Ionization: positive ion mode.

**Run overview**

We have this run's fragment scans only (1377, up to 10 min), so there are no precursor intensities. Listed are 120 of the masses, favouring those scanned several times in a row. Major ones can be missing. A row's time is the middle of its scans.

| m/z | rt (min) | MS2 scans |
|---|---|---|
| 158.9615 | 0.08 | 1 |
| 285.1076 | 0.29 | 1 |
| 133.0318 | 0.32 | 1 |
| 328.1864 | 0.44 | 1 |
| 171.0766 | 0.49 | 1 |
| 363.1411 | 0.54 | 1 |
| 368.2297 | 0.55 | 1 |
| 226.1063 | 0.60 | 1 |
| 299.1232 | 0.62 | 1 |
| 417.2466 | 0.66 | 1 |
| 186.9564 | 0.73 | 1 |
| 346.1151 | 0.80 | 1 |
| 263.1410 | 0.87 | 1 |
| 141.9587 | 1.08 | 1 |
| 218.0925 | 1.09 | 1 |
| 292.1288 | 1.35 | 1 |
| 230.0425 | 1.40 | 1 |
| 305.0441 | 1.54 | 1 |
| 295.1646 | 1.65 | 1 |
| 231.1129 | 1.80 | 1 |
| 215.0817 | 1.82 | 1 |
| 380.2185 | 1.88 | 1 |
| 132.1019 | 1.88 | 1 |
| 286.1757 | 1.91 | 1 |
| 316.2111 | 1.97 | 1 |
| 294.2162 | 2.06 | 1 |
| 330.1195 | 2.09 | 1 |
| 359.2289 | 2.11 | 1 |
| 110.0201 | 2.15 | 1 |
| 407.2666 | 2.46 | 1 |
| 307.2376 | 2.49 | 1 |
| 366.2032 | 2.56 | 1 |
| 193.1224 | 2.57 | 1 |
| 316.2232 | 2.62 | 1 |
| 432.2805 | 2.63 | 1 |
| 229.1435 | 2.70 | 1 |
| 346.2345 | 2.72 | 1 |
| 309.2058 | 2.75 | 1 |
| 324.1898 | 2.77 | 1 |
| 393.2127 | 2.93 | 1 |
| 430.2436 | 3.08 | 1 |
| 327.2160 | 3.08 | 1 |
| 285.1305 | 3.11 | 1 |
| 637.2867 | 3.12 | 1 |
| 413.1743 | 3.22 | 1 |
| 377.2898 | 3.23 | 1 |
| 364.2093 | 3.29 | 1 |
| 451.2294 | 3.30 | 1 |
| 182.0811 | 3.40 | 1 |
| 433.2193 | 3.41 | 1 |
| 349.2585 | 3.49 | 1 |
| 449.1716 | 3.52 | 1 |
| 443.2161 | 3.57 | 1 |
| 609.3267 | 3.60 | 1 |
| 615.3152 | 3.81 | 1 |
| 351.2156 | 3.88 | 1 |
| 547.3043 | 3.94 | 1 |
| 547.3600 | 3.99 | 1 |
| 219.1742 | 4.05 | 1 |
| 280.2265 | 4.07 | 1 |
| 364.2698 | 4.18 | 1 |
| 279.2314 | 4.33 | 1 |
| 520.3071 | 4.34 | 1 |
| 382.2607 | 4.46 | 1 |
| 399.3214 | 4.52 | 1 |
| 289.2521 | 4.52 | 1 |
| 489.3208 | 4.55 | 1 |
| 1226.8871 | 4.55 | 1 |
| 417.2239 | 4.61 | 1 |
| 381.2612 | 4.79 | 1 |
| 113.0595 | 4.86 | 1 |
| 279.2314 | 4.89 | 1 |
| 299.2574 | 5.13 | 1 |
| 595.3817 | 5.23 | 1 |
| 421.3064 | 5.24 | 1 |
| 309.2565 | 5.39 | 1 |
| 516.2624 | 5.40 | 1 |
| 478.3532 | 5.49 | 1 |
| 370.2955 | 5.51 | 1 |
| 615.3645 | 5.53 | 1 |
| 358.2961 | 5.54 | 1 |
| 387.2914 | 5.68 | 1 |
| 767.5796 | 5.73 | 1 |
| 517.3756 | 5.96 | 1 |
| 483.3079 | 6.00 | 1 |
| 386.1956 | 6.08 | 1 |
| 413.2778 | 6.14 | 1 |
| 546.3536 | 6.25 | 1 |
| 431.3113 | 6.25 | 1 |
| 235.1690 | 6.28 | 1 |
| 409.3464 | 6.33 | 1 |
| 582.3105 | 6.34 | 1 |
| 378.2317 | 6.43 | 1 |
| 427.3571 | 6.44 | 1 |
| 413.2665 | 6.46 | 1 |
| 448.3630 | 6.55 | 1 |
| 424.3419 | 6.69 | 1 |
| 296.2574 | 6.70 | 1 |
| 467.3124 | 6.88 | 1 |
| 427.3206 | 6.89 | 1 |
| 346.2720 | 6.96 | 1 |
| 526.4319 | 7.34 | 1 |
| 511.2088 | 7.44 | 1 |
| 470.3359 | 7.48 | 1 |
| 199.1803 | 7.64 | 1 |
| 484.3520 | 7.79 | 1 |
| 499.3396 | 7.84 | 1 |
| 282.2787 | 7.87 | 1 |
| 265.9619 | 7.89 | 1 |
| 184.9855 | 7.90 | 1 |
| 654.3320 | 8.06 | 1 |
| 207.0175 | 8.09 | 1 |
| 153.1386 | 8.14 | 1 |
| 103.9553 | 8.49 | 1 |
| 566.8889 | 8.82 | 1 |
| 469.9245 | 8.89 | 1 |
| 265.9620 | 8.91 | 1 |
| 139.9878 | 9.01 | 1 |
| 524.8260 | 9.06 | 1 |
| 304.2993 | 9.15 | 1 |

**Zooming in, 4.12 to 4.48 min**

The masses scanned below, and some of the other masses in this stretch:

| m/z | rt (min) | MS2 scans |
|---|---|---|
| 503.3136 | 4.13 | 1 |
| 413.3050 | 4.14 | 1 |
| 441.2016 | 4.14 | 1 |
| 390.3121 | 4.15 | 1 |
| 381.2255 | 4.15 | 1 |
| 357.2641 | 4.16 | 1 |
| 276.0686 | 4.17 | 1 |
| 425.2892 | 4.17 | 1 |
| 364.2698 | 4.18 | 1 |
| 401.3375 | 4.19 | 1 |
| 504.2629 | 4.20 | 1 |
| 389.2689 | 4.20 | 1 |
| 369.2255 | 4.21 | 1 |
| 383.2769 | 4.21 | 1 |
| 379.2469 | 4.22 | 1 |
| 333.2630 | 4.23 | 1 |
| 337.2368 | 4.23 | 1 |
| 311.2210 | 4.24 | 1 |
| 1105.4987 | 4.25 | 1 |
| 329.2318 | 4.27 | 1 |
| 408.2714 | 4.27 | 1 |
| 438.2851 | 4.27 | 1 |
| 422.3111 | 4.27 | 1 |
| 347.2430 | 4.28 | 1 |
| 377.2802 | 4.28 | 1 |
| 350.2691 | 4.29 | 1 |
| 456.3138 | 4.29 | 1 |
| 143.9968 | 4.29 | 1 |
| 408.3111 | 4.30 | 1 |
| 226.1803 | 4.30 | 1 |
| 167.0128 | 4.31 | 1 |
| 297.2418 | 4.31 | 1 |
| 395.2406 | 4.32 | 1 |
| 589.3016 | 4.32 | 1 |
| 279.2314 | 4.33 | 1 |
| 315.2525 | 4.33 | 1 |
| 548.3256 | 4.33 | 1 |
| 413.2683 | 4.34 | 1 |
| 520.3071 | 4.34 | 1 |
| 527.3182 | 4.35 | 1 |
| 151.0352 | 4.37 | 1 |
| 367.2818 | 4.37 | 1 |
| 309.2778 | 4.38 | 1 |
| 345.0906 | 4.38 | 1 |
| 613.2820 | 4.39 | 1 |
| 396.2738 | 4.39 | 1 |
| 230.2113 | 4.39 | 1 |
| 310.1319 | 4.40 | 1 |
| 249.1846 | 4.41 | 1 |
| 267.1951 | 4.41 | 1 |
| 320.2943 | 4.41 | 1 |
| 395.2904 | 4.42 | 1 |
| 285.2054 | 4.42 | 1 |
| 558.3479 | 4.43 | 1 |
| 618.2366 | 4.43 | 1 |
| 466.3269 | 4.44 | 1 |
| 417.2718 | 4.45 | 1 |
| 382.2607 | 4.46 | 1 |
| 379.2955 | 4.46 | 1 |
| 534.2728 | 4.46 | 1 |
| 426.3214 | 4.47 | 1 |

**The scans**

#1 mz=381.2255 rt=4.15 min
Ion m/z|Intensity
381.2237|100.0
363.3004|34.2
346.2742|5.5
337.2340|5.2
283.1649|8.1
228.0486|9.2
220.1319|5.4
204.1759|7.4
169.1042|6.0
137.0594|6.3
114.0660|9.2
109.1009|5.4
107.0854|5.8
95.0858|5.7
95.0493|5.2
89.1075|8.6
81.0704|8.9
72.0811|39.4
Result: By mass alone: 114.0660 C4H8N3O+, 109.1009 C8H13+, 107.0854 C8H11+, 95.0858 C7H11+, 95.0493 C6H7O+, 89.1075 C4H13N2+, 81.0704 C6H9+, 72.0811 C4H10N+.

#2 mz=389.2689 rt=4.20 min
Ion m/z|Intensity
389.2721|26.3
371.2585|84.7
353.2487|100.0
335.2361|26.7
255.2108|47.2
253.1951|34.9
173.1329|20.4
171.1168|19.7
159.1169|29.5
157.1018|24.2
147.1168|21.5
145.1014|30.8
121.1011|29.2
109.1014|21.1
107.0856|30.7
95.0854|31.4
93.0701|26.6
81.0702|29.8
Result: Mass differences fit H2O to 371.2585, 2 H2O to 353.2487, 3 H2O to 335.2361. By mass alone: 173.1329 C13H17+, 171.1168 C13H15+, 159.1169 C12H15+, 157.1018 C12H13+, 147.1168 C11H15+, 145.1014 C11H13+, 121.1011 C9H13+, 109.1014 C8H13+, 107.0856 C8H11+, 95.0854 C7H11+, 93.0701 C7H9+, 81.0702 C6H9+.

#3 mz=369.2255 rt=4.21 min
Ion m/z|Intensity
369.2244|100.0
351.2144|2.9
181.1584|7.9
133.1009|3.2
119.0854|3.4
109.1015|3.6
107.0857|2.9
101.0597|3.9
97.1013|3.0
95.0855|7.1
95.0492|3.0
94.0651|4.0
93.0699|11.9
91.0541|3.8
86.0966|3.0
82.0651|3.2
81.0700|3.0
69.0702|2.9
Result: Mass differences fit H2O to 351.2144. By mass alone: 133.1009 C10H13+, 119.0854 C9H11+, 109.1015 C8H13+, 107.0857 C8H11+, 97.1013 C7H13+, 95.0855 C7H11+, 94.0651 C6H8N+, 93.0699 C7H9+, 91.0541 C7H7+, 86.0966 C5H12N+, 82.0651 C5H8N+, 81.0700 C6H9+, 69.0702 C5H9+.

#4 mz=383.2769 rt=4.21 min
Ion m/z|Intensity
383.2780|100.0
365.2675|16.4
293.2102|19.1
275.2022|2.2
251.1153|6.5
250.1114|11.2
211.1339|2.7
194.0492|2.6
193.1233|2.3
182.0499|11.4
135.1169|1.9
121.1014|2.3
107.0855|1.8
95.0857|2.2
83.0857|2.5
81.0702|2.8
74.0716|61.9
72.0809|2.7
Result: Mass differences fit H2O to 365.2675. By mass alone: 74.0716 C2H8N3+. Tentative formulas, best first: C18H35N6O3+ 0.09.

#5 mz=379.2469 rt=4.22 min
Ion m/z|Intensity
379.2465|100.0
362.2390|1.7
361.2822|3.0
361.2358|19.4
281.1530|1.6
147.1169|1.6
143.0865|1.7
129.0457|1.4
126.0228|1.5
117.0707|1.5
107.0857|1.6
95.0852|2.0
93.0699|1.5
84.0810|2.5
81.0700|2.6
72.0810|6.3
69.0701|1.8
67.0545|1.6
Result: Mass differences fit H2O to 361.2358. By mass alone: 147.1169 C11H15+, 143.0865 C11H11+, 117.0707 C9H9+, 107.0857 C8H11+, 95.0852 C7H11+, 93.0699 C7H9+, 84.0810 C5H10N+, 81.0700 C6H9+, 72.0810 C4H10N+, 69.0701 C5H9+, 67.0545 C5H7+.

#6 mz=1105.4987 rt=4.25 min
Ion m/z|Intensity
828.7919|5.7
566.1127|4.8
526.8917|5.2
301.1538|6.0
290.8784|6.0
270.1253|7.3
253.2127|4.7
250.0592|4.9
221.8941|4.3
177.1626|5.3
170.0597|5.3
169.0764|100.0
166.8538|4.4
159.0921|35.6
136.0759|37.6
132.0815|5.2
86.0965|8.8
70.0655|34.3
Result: By mass alone: 159.0921 C10H11N2+, 136.0759 C8H10NO+, 132.0815 C9H10N+, 86.0965 C5H12N+, 70.0655 C4H8N+.

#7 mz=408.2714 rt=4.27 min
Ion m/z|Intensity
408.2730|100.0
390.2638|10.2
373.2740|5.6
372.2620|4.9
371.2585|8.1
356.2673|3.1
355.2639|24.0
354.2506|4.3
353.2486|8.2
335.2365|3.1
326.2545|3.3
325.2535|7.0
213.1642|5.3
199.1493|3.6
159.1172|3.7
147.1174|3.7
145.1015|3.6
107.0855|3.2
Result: By mass alone: 159.1172 C12H15+, 147.1174 C11H15+, 145.1015 C11H13+, 107.0855 C8H11+.

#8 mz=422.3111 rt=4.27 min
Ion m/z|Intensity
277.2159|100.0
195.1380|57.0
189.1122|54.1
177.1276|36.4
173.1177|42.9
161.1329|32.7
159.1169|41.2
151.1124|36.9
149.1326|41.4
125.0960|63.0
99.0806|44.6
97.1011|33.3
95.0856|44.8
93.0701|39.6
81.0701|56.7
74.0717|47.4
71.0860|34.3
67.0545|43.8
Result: Likely the lipid MG 18:1;O3 (C21H40O7, [M+NH4]+).
Fragment ions: m/z 67.0545 C5H7+ | m/z 71.0860 C5H11+ | m/z 81.0701 C6H9+ | m/z 93.0701 C7H9+ | m/z 95.0856 C7H11+ | m/z 97.1011 C7H13+ | m/z 99.0806 C6H11O+ | m/z 125.0960 C8H13O+ | m/z 149.1326 C11H17+ | m/z 151.1124 C10H15O+ | m/z 159.1169 C12H15+ | m/z 161.1329 C12H17+ | m/z 173.1177 C9H17O3+ | m/z 177.1276 C12H17O+ | m/z 189.1122 C9H17O4+ | m/z 195.1380 C12H19O2+ | m/z 277.2159 C18H29O2+

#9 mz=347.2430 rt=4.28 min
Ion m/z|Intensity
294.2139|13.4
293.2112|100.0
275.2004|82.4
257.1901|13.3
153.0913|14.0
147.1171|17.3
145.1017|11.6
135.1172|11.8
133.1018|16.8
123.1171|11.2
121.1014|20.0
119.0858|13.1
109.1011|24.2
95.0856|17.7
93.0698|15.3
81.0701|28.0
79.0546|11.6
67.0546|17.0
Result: Likely formula C18H34O6 ([M+H]+, ion C18H35O6+). Likely class: Fatty Acyls.
Fragment ions: m/z 67.0546 C5H7+ | m/z 79.0546 C6H7+ | m/z 81.0701 C6H9+ | m/z 93.0698 C7H9+ | m/z 95.0856 C7H11+ | m/z 109.1011 C8H13+ | m/z 119.0858 C9H11+ | m/z 121.1014 C9H13+ | m/z 123.1171 C9H15+ | m/z 133.1018 C10H13+ | m/z 135.1172 C10H15+ | m/z 145.1017 C11H13+ | m/z 147.1171 C11H15+ | m/z 153.0913 C9H13O2+ | m/z 257.1901 C18H25O+ | m/z 275.2004 C18H27O2+ | m/z 293.2112 C18H29O3+

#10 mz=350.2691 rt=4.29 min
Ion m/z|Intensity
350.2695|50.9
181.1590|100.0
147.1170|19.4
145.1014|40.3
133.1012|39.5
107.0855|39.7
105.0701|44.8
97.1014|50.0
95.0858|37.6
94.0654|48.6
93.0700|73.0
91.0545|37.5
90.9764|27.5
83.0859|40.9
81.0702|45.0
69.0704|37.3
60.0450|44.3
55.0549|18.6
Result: The ion is C21H36NO3+.
Fragment ions: m/z 55.0549 C4H7+ | m/z 60.0450 C2H6NO+ | m/z 69.0704 C5H9+ | m/z 81.0702 C6H9+ | m/z 83.0859 C6H11+ | m/z 91.0545 C7H7+ | m/z 93.0700 C7H9+ | m/z 94.0654 C6H8N+ | m/z 95.0858 C7H11+ | m/z 97.1014 C7H13+ | m/z 105.0701 C8H9+ | m/z 107.0855 C8H11+ | m/z 133.1012 C10H13+ | m/z 145.1014 C11H13+ | m/z 147.1170 C11H15+ | m/z 181.1590 C12H21O+ | m/z 350.2695 C21H36NO3+ precursor

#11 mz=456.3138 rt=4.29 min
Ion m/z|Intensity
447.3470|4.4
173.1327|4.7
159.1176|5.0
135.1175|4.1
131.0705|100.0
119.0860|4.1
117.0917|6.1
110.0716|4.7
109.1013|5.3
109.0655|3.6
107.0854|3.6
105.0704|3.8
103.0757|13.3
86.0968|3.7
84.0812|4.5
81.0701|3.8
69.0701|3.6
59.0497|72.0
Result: Likely formula C21H42O9 ([M+NH4]+, ion C21H46NO9+).
Fragment ions: m/z 59.0497 C3H7O+ | m/z 103.0757 C5H11O2+ | m/z 109.1013 C8H13+ | m/z 117.0917 C6H13O2+ | m/z 119.0860 C9H11+ | m/z 131.0705 C6H11O3+ | m/z 135.1175 C10H15+ | m/z 159.1176 C12H15+ | m/z 173.1327 C13H17+
Possible structures for C21H42O9 [M+NH4]+ (probability): CC(O)COC(C)COC(C)COC(C)COC(C)COC(C)COC(C)C(=O)O (in silico), p=0.15 | CC(O)COC(C)COC(C)COC(C)COC(C)COC(C)COCCC(=O)O, p=0.05 | not listed, p=0.80

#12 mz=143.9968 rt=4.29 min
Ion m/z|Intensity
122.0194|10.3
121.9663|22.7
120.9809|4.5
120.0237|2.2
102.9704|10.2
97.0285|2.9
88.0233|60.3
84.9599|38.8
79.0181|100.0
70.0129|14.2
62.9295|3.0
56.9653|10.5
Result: Reads as inorganic or metal-containing ion. This scan alone may not settle the call.

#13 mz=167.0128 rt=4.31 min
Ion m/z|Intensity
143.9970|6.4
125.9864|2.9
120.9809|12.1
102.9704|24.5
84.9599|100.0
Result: Reads as inorganic or metal-containing ion.

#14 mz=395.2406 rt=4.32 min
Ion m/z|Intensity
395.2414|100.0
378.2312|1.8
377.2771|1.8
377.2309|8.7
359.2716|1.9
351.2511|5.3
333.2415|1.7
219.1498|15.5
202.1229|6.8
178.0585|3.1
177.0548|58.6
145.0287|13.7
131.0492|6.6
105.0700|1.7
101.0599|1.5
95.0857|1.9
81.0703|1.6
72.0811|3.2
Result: Tentative composition C20H36NaO6+. This scan alone may not settle the call.
Fragment ions: m/z 131.0492 C9H7O+ | m/z 145.0287 C9H5O2+ | m/z 177.0548 C10H9O3+ | m/z 351.2511 C19H36NaO4+ | m/z 377.2309 C20H34NaO5+ | m/z 395.2414 C20H36NaO6+ precursor
Possible structures for C20H36O6 [M+Na]+ (probability): 13,14-Dihydro-19R-hydroxy-PGE1, CC(O)CCCC(O)CCC1C(O)CC(=O)C1CCCCCCC(=O)O, p=0.13 | not listed, p=0.87

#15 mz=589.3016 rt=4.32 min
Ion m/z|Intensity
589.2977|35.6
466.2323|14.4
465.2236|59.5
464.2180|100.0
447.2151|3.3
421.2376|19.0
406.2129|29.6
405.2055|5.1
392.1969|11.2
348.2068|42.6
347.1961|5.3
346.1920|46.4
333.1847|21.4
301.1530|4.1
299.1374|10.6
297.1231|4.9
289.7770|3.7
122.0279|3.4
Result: Likely formula C33H40N4O6 ([M+H]+, ion C33H41N4O6+). Likely class: Tetrapyrroles and derivatives.
Fragment ions: m/z 297.1231 C17H17N2O3+ | m/z 299.1374 C14H21NO6+• | m/z 333.1847 C23H25O2+ | m/z 346.1920 C22H24N3O+ | m/z 348.2068 C22H26N3O+ | m/z 392.1969 C23H26N3O3+ | m/z 405.2055 C26H29O4+ | m/z 406.2129 C24H28N3O3+ | m/z 464.2180 C26H30N3O5+ | m/z 465.2236 C26H31N3O5+• | m/z 466.2323 C26H32N3O5+ | m/z 589.2977 C33H41N4O6+ precursor
Possible structures for C33H40N4O6 [M+H]+ (probability): CC=C1C(=CC2=NC(=Cc3[nH]c(CC4NC(=O)C(CC)=C4C)c(C)c3CCC(=O)O)C(CCC(=O)O)=C2C)NC(=O)C1C (in silico), p=0.10 | not listed, p=0.90

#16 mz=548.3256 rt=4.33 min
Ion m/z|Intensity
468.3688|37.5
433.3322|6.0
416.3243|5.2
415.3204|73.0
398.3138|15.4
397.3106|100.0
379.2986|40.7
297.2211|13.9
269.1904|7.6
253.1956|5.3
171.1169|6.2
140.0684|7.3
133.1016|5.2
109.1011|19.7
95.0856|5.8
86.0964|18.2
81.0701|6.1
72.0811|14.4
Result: Tentative composition C27H50NO8S+.

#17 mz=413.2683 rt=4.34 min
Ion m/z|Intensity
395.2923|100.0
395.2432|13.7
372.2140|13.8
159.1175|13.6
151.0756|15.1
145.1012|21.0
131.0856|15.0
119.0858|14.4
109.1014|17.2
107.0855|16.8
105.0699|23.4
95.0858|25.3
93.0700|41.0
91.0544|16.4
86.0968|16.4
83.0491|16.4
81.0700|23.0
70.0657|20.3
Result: By mass alone: 159.1175 C12H15+, 145.1012 C11H13+, 131.0856 C10H11+, 119.0858 C9H11+, 109.1014 C8H13+, 107.0855 C8H11+, 105.0699 C8H9+, 95.0858 C7H11+, 93.0700 C7H9+, 91.0544 C7H7+, 86.0968 C5H12N+, 81.0700 C6H9+, 70.0657 C4H8N+.

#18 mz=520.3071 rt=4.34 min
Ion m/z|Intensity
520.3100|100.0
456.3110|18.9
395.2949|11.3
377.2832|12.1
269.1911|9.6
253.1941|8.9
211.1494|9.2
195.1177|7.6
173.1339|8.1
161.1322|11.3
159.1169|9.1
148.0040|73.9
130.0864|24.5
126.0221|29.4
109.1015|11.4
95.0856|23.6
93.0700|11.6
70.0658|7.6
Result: Tentative composition C27H47NNaO5S+. This scan alone may not settle the call.
Fragment ions: m/z 70.0658 C4H8N+ | m/z 93.0700 C7H9+ | m/z 95.0856 C7H11+ | m/z 109.1015 C8H13+ | m/z 126.0221 C2H8NO3S+ | m/z 130.0864 C6H12NO2+ | m/z 159.1169 C12H15+ | m/z 161.1322 C12H17+ | m/z 395.2949 C22H44NaO2S+ | m/z 520.3100 C27H47NNaO5S+ precursor

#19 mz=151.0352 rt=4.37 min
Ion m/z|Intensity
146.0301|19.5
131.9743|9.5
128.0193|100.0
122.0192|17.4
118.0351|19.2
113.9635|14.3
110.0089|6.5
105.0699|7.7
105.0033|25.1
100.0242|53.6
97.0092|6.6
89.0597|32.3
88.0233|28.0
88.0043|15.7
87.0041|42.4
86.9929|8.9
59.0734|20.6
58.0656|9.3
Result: Reads as magnesium adduct ion (MgC5H7N2O2+).

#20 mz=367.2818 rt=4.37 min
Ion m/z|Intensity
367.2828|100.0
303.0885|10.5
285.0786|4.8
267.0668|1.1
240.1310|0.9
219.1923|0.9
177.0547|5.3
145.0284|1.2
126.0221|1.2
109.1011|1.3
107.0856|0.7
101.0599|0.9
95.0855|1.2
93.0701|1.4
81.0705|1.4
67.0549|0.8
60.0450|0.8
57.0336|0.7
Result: By mass alone: 109.1011 C8H13+, 107.0856 C8H11+, 95.0855 C7H11+, 93.0701 C7H9+, 81.0705 C6H9+, 67.0549 C5H7+, 60.0450 C2H6NO+, 57.0336 C3H5O+.

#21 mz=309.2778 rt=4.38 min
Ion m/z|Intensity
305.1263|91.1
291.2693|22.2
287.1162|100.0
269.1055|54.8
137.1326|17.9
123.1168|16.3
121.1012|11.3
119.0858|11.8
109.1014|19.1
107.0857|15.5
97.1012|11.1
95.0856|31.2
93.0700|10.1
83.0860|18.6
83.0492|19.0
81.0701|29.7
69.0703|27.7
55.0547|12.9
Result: Likely formula C20H36O2 ([M+H]+, ion C20H37O2+).
Fragment ions: m/z 55.0547 C4H7+ | m/z 69.0703 C5H9+ | m/z 81.0701 C6H9+ | m/z 83.0492 C5H7O+ | m/z 83.0860 C6H11+ | m/z 93.0700 C7H9+ | m/z 95.0856 C7H11+ | m/z 97.1012 C7H13+ | m/z 107.0857 C8H11+ | m/z 109.1014 C8H13+ | m/z 119.0858 C9H11+ | m/z 121.1012 C9H13+ | m/z 123.1168 C9H15+ | m/z 137.1326 C10H17+ | m/z 291.2693 C20H35O+

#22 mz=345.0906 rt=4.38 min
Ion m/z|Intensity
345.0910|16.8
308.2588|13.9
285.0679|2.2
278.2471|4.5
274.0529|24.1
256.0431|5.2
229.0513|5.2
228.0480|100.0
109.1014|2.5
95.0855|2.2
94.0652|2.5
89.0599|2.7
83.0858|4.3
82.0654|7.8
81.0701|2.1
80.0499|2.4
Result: Likely formula C17H16N2O4S ([M+H]+, ion C17H17N2O4S+).
Fragment ions: m/z 82.0654 C5H8N+ | m/z 83.0858 C6H11+ | m/z 228.0480 C13H10NOS+ | m/z 256.0431 C14H10NO2S+ | m/z 274.0529 C14H12NO3S+ | m/z 345.0910 C17H17N2O4S+ precursor

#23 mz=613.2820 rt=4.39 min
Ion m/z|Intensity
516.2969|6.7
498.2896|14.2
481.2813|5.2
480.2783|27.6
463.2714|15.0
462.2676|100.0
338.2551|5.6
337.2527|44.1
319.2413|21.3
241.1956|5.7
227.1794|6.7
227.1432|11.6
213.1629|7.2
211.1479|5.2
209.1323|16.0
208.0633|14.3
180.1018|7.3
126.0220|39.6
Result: Tentatively 3-Sulfocholyltaurine, CC(CCC(=O)NCCS(=O)(=O)O)C1CCC2C3C(O)CC4CC(OS(=O)(=O)O)CCC4(C)C3CC(O)C12C or a related isomer (C26H45NO10S2, [M+NH4]+). Likely class: Steroids and steroid derivatives.
Fragment ions: m/z 126.0220 C2H8NO3S+ | m/z 180.1018 C10H14NO2+ | m/z 208.0633 C7H14NO4S+ | m/z 211.1479 C16H19+ | m/z 213.1629 C16H21+ | m/z 227.1432 C16H19O+ | m/z 227.1794 C17H23+ | m/z 241.1956 C18H25+ | m/z 462.2676 C22H40NO9+ | m/z 480.2783 C22H42NO10+ | m/z 498.2896 C23H48NO6S2+
Possible structures for C26H45NO10S2 [M+NH4]+ (probability): 3-Sulfocholyltaurine, CC(CCC(=O)NCCS(=O)(=O)O)C1CCC2C3C(O)CC4CC(OS(=O)(=O)O)CCC4(C)C3CC(O)C12C, p=0.28 | CC(CCC(=O)NCCS(=O)(=O)O)C1CCC2C3C(OS(=O)(=O)O)CC4CC(O)CCC4(C)C3CC(O)C12C, p=0.14 | CC(CCC(=O)NCCS(=O)(=O)O)C1CCC2C3C(O)CC4CC(O)CCC4(C)C3CC(OS(=O)(=O)O)C12C (in silico), p=0.03 | not listed, p=0.55

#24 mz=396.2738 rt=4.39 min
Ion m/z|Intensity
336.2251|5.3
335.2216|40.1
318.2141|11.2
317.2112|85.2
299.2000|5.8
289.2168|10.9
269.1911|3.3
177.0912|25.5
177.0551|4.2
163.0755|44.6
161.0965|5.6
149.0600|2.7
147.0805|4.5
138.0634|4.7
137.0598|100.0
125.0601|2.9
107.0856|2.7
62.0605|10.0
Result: Likely formula C22H34O5 ([M+NH4]+, ion C22H38NO5+).
Fragment ions: m/z 137.0598 C8H9O2+ | m/z 147.0805 C10H11O+ | m/z 161.0965 C11H13O+ | m/z 163.0755 C10H11O2+ | m/z 177.0551 C10H9O3+ | m/z 177.0912 C11H13O2+ | m/z 289.2168 C19H29O2+ | m/z 299.2000 C20H27O2+ | m/z 317.2112 C20H29O3+ | m/z 335.2216 C20H31O4+

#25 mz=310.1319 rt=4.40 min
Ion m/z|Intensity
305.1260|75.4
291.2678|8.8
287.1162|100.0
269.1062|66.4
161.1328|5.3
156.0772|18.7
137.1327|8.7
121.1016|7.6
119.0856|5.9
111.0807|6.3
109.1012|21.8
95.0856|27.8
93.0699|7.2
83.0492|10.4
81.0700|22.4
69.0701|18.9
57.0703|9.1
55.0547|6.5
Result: By mass alone: 161.1328 C12H17+, 137.1327 C10H17+, 121.1016 C9H13+, 119.0856 C9H11+, 111.0807 C7H11O+, 109.1012 C8H13+, 95.0856 C7H11+, 93.0699 C7H9+, 81.0700 C6H9+, 69.0701 C5H9+, 57.0703 C4H9+, 55.0547 C4H7+.

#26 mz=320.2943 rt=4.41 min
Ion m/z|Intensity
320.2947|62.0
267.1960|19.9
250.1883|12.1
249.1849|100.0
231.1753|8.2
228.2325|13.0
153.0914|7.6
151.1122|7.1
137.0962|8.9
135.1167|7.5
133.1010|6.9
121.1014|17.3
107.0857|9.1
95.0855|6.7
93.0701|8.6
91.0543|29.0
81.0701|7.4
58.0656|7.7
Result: The ion is C21H38NO+. Some main peaks are unassigned, so the spectrum may be mixed.

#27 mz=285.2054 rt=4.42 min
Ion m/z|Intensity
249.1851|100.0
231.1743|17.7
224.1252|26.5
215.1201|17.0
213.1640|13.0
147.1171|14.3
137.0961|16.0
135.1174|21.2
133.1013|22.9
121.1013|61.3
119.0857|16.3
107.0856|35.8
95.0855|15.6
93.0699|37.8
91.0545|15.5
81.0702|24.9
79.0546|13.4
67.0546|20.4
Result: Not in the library, but it fragments like 11-deoxy Prostaglandin F1-beta (CCCCCC(O)C=CC1CCC(O)C1CCCCCCC(=O)O) offset by -56.0626 = -C4H8. That gives C16H28O4 ([M+H]+). The link is tentative.
Fragment ions: m/z 67.0546 C5H7+ | m/z 79.0546 C6H7+ | m/z 81.0702 C6H9+ | m/z 91.0545 C7H7+ | m/z 93.0699 C7H9+ | m/z 95.0855 C7H11+ | m/z 107.0856 C8H11+ | m/z 119.0857 C9H11+ | m/z 121.1013 C9H13+ | m/z 133.1013 C10H13+ | m/z 135.1174 C10H15+ | m/z 147.1171 C11H15+ | m/z 213.1640 C16H21+ | m/z 231.1743 C16H23O+ | m/z 249.1851 C16H25O2+

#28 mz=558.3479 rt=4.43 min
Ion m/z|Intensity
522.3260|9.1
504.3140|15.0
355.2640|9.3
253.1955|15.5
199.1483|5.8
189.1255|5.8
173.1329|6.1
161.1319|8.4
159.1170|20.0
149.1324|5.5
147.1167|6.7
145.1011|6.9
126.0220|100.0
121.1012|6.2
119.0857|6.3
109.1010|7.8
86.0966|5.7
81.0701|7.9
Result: Likely formula C29H51NO7S ([M+H]+, ion C29H52NO7S+). Likely class: Steroids and steroid derivatives.
Fragment ions: m/z 81.0701 C6H9+ | m/z 86.0966 C5H12N+ | m/z 109.1010 C8H13+ | m/z 119.0857 C9H11+ | m/z 121.1012 C9H13+ | m/z 126.0220 C2H8NO3S+ | m/z 145.1011 C11H13+ | m/z 147.1167 C11H15+ | m/z 149.1324 C11H17+ | m/z 159.1170 C12H15+ | m/z 161.1319 C12H17+ | m/z 173.1329 C13H17+ | m/z 199.1483 C15H19+ | m/z 253.1955 C19H25+ | m/z 504.3140 C29H46NO4S+ | m/z 522.3260 C29H48NO5S+

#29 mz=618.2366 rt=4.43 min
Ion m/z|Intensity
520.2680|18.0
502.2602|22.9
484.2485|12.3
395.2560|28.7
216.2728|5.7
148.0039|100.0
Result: Tentatively 3-Sulfocholyltaurine, CC(CCC(=O)NCCS(=O)(=O)O)C1CCC2C3C(O)CC4CC(OS(=O)(=O)O)CCC4(C)C3CC(O)C12C or a related isomer (C26H45NO10S2, [M+Na]+). Likely class: Steroids and steroid derivatives.
Possible structures for C26H45NO10S2 [M+Na]+ (probability): 3-Sulfocholyltaurine, CC(CCC(=O)NCCS(=O)(=O)O)C1CCC2C3C(O)CC4CC(OS(=O)(=O)O)CCC4(C)C3CC(O)C12C, p=0.14 | CC(CCC(=O)NCCS(=O)(=O)O)C1CCC2C3C(OS(=O)(=O)O)CC4CC(O)CCC4(C)C3CC(O)C12C, p=0.09 | CC(CCC(=O)NCCS(=O)(=O)O)C1CCC2C3C(OS(=O)(=O)O)C(O)C4CC(O)CCC4(C)C3CCC12C, p=0.07 | not listed, p=0.70

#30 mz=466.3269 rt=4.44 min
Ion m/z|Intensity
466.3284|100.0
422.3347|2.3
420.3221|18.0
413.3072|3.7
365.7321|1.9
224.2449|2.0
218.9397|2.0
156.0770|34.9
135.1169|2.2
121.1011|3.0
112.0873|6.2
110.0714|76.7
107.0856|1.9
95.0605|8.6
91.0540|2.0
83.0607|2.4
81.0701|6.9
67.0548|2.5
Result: The ion is C25H44N3O5+.
Fragment ions: m/z 81.0701 C6H9+ | m/z 95.0605 C5H7N2+ | m/z 110.0714 C5H8N3+ | m/z 112.0873 C5H10N3+ | m/z 156.0770 C6H10N3O2+ | m/z 420.3221 C24H42N3O3+ | m/z 466.3284 C25H44N3O5+ precursor

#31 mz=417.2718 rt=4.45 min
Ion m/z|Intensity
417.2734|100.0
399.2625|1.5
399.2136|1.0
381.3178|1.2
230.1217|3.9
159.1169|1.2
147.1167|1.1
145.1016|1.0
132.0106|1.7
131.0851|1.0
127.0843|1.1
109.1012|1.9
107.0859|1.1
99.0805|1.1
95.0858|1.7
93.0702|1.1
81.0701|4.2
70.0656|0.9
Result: Likely formula C22H38N2O4 ([M+Na]+, ion C22H38N2NaO4+). This ion alone may not settle the call.
Fragment ions: m/z 70.0656 C4H8N+ | m/z 81.0701 C6H9+ | m/z 93.0702 C7H9+ | m/z 95.0858 C7H11+ | m/z 99.0805 C6H11O+ | m/z 107.0859 C8H11+ | m/z 109.1012 C8H13+ | m/z 127.0843 C4H12N2NaO+ | m/z 131.0851 C10H11+ | m/z 145.1016 C11H13+ | m/z 147.1167 C11H15+ | m/z 159.1169 C12H15+ | m/z 399.2625 C22H36N2NaO3+ | m/z 417.2734 C22H38N2NaO4+ precursor

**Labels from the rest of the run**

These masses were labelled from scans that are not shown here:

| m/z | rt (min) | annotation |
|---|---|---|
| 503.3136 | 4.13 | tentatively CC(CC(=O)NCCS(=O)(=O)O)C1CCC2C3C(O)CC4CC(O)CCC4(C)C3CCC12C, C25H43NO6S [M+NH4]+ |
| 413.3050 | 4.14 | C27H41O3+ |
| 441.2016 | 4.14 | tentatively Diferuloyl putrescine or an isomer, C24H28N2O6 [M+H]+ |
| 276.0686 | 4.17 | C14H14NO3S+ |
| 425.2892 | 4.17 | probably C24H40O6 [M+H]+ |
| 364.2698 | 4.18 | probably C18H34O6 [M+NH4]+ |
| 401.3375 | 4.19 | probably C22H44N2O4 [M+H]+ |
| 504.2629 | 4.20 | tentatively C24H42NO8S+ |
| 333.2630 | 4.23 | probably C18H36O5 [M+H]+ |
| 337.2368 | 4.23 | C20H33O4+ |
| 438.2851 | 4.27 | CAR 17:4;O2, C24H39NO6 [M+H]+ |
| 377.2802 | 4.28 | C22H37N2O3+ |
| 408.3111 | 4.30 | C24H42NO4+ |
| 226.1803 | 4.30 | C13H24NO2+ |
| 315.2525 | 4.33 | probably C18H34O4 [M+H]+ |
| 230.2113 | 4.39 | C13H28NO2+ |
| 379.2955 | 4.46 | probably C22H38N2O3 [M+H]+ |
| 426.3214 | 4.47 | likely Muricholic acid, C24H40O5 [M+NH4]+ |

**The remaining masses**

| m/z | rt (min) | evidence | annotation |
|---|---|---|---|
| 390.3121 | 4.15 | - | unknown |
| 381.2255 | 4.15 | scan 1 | unknown |
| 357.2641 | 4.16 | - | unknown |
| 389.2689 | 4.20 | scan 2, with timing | probably [M+H-2H2O]+ of the molecule that gives 425.2892 (C24H40O6) |
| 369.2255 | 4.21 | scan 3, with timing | probably [M+Na]+ of the molecule that gives 347.2430 (C18H34O6) |
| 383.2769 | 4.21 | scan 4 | unknown |
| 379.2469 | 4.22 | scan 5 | unknown |
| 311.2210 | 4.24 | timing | probably [M+H-2H2O]+ of the molecule that gives 347.2430 (C18H34O6) |
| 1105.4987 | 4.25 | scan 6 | unknown |
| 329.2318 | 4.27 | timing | probably [M+H-H2O]+ of the molecule that gives 347.2430 (C18H34O6) |
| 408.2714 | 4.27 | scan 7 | unknown |
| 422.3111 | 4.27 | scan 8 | likely MG 18:1;O3, C21H40O7 [M+NH4]+ |
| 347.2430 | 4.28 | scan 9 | probably C18H34O6 [M+H]+ |
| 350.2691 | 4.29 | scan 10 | C21H36NO3+ |
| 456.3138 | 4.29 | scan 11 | probably C21H42O9 [M+NH4]+ |
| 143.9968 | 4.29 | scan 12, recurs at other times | probably an inorganic or metal-containing ion (perhaps background, or a peak's tail) |
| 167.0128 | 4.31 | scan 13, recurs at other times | probably an inorganic or metal-containing ion (perhaps background, or a peak's tail) |
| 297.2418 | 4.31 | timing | probably [M+H-H2O]+ of the molecule that gives 315.2525 (C18H34O4) |
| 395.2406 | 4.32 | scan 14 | tentatively C20H36NaO6+ |
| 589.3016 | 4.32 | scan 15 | probably C33H40N4O6 [M+H]+ |
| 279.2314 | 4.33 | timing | probably [M+H-2H2O]+ of the molecule that gives 315.2525 (C18H34O4) |
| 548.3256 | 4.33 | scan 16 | tentatively C27H50NO8S+ |
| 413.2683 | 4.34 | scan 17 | unknown |
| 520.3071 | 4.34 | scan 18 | tentatively C27H47NNaO5S+ |
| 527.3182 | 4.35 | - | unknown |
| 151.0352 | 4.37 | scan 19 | probably a magnesium adduct ion |
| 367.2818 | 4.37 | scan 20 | unknown |
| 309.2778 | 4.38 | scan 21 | probably C20H36O2 [M+H]+ |
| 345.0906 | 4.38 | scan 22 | probably C17H16N2O4S [M+H]+ |
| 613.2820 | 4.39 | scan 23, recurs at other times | tentatively 3-Sulfocholyltaurine or an isomer, C26H45NO10S2 [M+NH4]+ (perhaps background, or a peak's tail) |
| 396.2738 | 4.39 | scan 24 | probably C22H34O5 [M+NH4]+ |
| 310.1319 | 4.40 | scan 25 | unknown |
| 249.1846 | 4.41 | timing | probably [M+H-2H2O]+ of the molecule that gives 285.2054 (C16H28O4) |
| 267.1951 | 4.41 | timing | probably [M+H-H2O]+ of the molecule that gives 285.2054 (C16H28O4) |
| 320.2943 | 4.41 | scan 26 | probably C21H38NO+ (the spectrum may be mixed) |
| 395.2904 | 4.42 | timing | probably [M+H]+ of the molecule that gives 417.2718 (C22H38N2O4) |
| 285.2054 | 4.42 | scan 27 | probably C16H28O4 [M+H]+ |
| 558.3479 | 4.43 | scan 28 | probably C29H51NO7S [M+H]+ |
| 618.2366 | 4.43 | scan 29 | tentatively 3-Sulfocholyltaurine or an isomer, C26H45NO10S2 [M+Na]+ |
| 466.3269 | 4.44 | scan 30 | C25H44N3O5+ |
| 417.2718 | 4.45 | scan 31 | probably C22H38N2O4 [M+Na]+ |
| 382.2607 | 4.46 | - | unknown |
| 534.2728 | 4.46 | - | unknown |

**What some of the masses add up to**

- At 4.17 min, 2 masses probably come from one molecule, C24H40O6: 425.2892 [M+H]+ and 389.2689 [M+H-2H2O]+.
- At 4.28 min, 4 masses probably come from one molecule, C18H34O6: 347.2430 [M+H]+, 369.2255 [M+Na]+, 329.2318 [M+H-H2O]+ and 311.2210 [M+H-2H2O]+.
- At 4.33 min, 3 masses probably come from one molecule, C18H34O4: 315.2525 [M+H]+, 297.2418 [M+H-H2O]+ and 279.2314 [M+H-2H2O]+.
- At 4.42 min, 3 masses probably come from one molecule, C16H28O4: 285.2054 [M+H]+, 267.1951 [M+H-H2O]+ and 249.1846 [M+H-2H2O]+.
- At 4.45 min, 2 masses probably come from one molecule, C22H38N2O4: 417.2718 [M+Na]+ and 395.2904 [M+H]+.